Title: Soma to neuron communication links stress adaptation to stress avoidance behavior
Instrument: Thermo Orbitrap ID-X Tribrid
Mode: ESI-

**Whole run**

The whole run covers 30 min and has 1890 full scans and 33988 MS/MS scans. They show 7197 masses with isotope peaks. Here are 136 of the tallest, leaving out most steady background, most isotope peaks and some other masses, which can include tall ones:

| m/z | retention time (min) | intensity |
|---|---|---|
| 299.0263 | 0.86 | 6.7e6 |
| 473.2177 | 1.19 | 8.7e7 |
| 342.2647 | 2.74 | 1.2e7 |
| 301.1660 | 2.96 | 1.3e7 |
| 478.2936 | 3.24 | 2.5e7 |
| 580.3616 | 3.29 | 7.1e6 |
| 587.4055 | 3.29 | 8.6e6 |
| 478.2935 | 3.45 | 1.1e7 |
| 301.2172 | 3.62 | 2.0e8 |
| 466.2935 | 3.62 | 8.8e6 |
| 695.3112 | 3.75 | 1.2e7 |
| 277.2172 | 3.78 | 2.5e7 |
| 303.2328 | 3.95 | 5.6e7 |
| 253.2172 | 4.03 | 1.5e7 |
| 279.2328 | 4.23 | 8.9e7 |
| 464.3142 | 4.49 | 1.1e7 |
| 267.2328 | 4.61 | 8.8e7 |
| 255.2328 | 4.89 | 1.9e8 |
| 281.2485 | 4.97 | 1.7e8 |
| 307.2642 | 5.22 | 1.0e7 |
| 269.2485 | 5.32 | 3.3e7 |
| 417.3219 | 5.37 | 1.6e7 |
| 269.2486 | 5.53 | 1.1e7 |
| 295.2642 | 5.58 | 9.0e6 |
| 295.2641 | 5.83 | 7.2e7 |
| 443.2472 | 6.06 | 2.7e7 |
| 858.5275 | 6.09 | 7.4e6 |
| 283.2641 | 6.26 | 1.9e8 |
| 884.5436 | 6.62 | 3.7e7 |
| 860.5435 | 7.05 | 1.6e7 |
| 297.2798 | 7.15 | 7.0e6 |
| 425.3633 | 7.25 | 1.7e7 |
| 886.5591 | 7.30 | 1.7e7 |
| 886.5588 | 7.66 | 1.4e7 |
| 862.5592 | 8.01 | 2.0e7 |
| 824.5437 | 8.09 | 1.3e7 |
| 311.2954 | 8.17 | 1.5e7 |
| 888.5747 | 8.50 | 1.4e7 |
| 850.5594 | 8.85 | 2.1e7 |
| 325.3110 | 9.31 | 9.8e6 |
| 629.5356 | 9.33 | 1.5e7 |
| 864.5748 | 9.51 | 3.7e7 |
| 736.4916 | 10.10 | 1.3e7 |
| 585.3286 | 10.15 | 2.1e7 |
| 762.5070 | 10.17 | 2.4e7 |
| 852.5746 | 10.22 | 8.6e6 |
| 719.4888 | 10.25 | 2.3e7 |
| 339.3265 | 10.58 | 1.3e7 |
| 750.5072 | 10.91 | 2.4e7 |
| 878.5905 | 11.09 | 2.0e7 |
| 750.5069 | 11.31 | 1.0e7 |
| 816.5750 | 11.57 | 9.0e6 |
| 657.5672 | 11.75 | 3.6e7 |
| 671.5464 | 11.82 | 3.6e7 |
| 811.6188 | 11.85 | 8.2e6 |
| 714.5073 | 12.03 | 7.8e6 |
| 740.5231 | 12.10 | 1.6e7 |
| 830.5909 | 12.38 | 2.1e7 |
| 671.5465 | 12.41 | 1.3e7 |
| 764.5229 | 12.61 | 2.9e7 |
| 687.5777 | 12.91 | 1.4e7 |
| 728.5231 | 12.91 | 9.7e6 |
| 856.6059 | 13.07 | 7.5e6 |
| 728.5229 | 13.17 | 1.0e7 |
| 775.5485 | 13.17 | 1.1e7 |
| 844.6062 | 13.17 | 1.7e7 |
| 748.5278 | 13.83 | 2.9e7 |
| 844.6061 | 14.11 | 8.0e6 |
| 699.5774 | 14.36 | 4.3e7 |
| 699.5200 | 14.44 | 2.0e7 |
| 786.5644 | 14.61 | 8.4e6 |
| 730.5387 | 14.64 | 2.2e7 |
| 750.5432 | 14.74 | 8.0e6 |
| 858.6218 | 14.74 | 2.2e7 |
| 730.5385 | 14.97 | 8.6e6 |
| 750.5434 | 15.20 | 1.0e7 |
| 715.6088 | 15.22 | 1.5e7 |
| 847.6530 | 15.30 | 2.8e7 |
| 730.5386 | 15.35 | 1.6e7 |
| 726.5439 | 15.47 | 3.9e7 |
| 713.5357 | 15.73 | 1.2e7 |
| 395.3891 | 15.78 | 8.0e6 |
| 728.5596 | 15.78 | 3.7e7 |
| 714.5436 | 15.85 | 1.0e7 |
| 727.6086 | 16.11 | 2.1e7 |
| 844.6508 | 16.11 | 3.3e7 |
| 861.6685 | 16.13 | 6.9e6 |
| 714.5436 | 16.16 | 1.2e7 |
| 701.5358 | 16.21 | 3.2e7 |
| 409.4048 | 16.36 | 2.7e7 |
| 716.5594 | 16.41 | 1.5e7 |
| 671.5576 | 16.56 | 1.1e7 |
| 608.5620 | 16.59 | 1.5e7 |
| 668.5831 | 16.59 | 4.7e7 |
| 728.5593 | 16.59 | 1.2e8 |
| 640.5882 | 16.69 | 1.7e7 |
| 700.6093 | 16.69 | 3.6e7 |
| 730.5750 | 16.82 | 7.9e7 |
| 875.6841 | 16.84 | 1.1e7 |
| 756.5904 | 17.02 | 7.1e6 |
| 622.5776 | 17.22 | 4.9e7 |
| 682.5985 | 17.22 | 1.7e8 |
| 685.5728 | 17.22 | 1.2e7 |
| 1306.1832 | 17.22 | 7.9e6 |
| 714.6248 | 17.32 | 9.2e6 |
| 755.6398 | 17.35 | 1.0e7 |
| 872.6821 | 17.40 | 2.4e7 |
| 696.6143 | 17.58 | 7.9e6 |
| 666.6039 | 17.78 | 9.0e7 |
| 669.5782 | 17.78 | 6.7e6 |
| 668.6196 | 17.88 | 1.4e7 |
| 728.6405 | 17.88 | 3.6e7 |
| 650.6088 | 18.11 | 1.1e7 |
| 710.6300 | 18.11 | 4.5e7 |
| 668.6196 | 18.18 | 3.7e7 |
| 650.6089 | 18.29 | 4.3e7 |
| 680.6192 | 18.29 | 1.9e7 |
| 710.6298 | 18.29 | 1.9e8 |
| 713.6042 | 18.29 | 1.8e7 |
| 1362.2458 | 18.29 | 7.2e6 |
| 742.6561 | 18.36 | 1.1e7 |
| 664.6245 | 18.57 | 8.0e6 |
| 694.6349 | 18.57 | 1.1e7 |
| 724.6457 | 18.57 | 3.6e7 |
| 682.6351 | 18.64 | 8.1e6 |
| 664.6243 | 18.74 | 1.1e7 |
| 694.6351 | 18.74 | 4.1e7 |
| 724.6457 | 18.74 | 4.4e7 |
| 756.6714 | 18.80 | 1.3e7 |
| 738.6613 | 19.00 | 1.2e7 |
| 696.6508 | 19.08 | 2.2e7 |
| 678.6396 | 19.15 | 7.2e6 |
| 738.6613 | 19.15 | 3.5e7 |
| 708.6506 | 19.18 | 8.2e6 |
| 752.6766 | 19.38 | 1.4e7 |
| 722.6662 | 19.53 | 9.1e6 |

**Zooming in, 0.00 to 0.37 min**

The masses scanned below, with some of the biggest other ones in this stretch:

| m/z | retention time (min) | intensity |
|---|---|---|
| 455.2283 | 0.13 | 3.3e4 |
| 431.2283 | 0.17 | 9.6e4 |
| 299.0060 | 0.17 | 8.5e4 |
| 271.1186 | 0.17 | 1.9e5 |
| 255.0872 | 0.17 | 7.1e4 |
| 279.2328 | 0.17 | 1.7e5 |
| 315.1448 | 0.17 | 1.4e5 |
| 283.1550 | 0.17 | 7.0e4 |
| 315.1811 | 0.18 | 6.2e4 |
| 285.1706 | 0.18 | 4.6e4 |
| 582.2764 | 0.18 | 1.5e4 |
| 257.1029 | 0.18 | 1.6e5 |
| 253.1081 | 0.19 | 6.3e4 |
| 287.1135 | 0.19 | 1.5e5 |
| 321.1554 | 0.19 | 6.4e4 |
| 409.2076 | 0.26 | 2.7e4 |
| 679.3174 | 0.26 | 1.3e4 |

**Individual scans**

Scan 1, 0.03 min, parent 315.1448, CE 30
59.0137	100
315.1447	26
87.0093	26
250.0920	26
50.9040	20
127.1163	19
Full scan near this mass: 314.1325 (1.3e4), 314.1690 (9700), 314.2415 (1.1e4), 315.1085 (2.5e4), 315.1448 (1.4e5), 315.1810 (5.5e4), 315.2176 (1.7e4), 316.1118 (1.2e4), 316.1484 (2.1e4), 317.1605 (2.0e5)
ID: Tentative composition C15H23O7-. (p = 0.54).
Assigned peaks:
- m/z 315.1447 C15H23O7- (precursor)
- m/z 87.0093 C3H3O3-
- m/z 59.0137 C2H3O2-

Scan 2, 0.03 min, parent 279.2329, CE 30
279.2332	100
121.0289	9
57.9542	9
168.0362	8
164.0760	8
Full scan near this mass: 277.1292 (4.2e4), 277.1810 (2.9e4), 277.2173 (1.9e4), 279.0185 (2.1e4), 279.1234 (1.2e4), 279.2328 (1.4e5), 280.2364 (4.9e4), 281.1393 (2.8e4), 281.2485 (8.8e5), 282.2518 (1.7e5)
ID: The ion is C18H31O2-. This scan alone may not settle the call.

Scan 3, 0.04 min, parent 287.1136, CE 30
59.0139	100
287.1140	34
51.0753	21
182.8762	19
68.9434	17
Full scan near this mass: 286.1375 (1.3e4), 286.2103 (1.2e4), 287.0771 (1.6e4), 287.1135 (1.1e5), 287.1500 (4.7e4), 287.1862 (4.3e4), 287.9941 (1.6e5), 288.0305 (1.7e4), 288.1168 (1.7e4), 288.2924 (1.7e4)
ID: The ion is C13H19O7-. This scan alone may not settle the call. (p = 0.92) The spectrum may be mixed.
Assigned peaks:
- m/z 287.1140 C13H19O7- (precursor)
- m/z 59.0139 C2H3O2-

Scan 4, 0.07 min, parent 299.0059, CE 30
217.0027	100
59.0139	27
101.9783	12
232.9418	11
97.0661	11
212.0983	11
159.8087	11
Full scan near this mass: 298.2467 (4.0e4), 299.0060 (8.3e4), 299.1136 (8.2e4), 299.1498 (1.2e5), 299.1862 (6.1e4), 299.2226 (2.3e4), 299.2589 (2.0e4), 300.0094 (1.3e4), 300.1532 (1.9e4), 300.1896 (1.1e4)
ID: No annotation. The spectrum may be mixed.

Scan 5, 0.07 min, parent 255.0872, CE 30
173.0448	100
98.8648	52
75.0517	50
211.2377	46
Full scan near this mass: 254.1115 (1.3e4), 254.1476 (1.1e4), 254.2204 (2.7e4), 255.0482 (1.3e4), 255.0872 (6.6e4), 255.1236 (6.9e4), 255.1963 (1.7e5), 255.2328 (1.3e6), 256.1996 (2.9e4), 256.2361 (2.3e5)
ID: The ion is C12H15O6-. The spectrum may be mixed.

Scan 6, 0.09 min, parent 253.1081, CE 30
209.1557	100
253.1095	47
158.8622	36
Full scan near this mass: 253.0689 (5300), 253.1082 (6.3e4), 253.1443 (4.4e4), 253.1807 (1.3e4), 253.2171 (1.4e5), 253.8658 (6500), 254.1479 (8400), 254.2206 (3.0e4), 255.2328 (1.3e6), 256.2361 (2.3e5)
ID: Tentative composition C13H17O5-. This ion alone may not settle the call. The spectrum may be mixed.

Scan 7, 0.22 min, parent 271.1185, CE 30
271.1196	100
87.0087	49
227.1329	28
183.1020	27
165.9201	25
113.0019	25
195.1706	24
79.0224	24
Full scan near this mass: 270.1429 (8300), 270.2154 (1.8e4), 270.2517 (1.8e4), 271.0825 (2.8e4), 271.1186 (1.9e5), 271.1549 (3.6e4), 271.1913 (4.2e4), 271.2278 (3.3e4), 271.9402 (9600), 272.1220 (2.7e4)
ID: Tentative composition C13H19O6-. This scan alone may not settle the call.

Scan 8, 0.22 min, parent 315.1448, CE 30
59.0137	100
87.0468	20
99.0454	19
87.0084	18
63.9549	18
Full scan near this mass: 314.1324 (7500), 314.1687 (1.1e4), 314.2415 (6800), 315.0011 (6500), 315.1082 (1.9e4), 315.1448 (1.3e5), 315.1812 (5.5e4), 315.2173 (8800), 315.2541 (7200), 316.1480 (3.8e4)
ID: Tentative composition C15H23O7-. This scan alone may not settle the call. (p = 0.84).
Assigned peaks:
- m/z 99.0454 C5H7O2-
- m/z 87.0084 C3H3O3-
- m/z 59.0137 C2H3O2-

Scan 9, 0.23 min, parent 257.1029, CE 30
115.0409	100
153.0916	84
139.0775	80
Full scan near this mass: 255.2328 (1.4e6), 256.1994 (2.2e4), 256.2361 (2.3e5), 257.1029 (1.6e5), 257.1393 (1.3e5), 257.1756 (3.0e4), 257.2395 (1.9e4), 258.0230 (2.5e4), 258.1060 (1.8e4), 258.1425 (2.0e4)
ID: Tentative composition C12H17O6-. (p = 0.64) The spectrum may be mixed.
Assigned peaks:
- m/z 153.0916 C9H13O2-
- m/z 115.0409 C5H7O3-

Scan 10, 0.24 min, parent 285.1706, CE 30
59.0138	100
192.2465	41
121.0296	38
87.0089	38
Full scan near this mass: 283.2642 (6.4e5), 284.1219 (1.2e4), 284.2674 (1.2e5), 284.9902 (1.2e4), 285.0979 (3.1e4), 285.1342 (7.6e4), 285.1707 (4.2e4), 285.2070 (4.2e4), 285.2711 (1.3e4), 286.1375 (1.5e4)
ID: Tentative composition C15H25O5-. (p = 0.85) The spectrum may be mixed.
Assigned peaks:
- m/z 121.0296 C7H5O2-
- m/z 87.0089 C3H3O3-
- m/z 59.0138 C2H3O2-

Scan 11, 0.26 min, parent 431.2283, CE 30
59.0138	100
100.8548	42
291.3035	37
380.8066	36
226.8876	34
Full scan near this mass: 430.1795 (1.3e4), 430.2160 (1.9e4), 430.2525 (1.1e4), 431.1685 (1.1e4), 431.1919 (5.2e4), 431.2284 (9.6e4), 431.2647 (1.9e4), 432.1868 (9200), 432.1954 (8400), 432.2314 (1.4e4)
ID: Tentative composition C21H35O9-. This scan alone may not settle the call. Much of the strong signal is not assigned to this ion.

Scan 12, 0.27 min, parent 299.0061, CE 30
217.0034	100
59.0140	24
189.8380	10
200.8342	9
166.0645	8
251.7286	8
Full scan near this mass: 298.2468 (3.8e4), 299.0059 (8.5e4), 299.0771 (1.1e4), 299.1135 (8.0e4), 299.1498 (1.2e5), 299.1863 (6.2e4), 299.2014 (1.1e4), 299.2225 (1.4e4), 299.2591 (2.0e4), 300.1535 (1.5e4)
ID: Formula candidates: C9H4FN4O7-, score 0.12. The spectrum may be mixed.

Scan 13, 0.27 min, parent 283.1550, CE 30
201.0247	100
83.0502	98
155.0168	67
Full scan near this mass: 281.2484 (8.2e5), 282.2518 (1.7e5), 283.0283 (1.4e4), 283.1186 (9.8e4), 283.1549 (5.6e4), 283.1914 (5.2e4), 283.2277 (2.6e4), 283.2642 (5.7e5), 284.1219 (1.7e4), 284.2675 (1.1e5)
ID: The ion is C15H23O5-. This scan alone may not settle the call. The spectrum may be mixed.

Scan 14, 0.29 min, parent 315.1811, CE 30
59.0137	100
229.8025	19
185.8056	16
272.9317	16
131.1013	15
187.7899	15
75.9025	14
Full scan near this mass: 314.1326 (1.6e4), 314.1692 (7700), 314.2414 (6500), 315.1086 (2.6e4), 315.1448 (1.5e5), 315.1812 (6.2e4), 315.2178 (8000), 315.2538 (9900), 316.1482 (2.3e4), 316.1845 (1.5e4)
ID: Tentative composition C16H27O6-. (p = 0.64) The spectrum may be mixed.
Assigned peaks:
- m/z 59.0137 C2H3O2-

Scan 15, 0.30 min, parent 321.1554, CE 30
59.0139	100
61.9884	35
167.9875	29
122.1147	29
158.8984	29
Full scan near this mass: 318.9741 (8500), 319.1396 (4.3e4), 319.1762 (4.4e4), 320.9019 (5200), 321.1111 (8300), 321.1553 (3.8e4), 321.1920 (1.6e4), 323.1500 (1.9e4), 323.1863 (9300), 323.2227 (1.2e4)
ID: Tentative composition C14H25O8-. This scan alone may not settle the call. Much of the strong signal is not assigned to this ion.

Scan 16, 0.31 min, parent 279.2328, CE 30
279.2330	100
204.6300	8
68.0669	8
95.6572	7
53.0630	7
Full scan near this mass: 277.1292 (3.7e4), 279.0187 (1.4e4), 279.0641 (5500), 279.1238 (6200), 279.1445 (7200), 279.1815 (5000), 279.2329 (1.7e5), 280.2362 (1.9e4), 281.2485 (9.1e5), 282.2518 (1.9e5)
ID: The ion is C18H31O2-. This scan alone may not settle the call.

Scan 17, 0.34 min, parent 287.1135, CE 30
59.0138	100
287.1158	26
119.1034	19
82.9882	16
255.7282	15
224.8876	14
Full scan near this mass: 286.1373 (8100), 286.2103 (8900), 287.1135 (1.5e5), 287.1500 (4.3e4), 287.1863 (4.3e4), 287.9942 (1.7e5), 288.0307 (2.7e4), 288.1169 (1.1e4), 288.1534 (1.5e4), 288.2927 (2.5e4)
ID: The ion is C13H19O7-. This scan alone may not settle the call. (p = 0.95).
Assigned peaks:
- m/z 287.1158 C13H19O7- (precursor)
- m/z 59.0138 C2H3O2-

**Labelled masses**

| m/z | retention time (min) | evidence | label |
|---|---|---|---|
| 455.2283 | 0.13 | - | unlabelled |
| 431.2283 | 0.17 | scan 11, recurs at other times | tentatively C21H35O9- (the spectrum may be mixed) (perhaps background, or a peak's tail) |
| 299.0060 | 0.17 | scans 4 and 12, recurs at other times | unlabelled (perhaps background, or a peak's tail) |
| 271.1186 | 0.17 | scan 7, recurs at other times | tentatively C13H19O6- (perhaps background, or a peak's tail) |
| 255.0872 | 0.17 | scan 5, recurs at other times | probably C12H15O6- (the spectrum may be mixed) (perhaps background, or a peak's tail) |
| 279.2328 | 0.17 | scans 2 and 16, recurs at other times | probably C18H31O2- (perhaps background, or a peak's tail) |
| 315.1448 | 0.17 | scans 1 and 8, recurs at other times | tentatively C15H23O7- (perhaps background, or a peak's tail) |
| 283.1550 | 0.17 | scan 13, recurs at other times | probably C15H23O5- (the spectrum may be mixed) (perhaps background, or a peak's tail) |
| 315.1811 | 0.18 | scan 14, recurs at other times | tentatively C16H27O6- (the spectrum may be mixed) (perhaps background, or a peak's tail) |
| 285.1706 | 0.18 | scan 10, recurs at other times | tentatively C15H25O5- (the spectrum may be mixed) (perhaps background, or a peak's tail) |
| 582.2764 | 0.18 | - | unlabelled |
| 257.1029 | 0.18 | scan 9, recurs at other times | tentatively C12H17O6- (the spectrum may be mixed) (perhaps background, or a peak's tail) |
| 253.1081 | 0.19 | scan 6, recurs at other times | tentatively C13H17O5- (the spectrum may be mixed) (perhaps background, or a peak's tail) |
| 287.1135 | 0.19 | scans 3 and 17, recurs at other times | probably C13H19O7- (the spectrum may be mixed) (perhaps background, or a peak's tail) |
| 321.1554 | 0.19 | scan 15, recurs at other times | tentatively C14H25O8- (the spectrum may be mixed) (perhaps background, or a peak's tail) |
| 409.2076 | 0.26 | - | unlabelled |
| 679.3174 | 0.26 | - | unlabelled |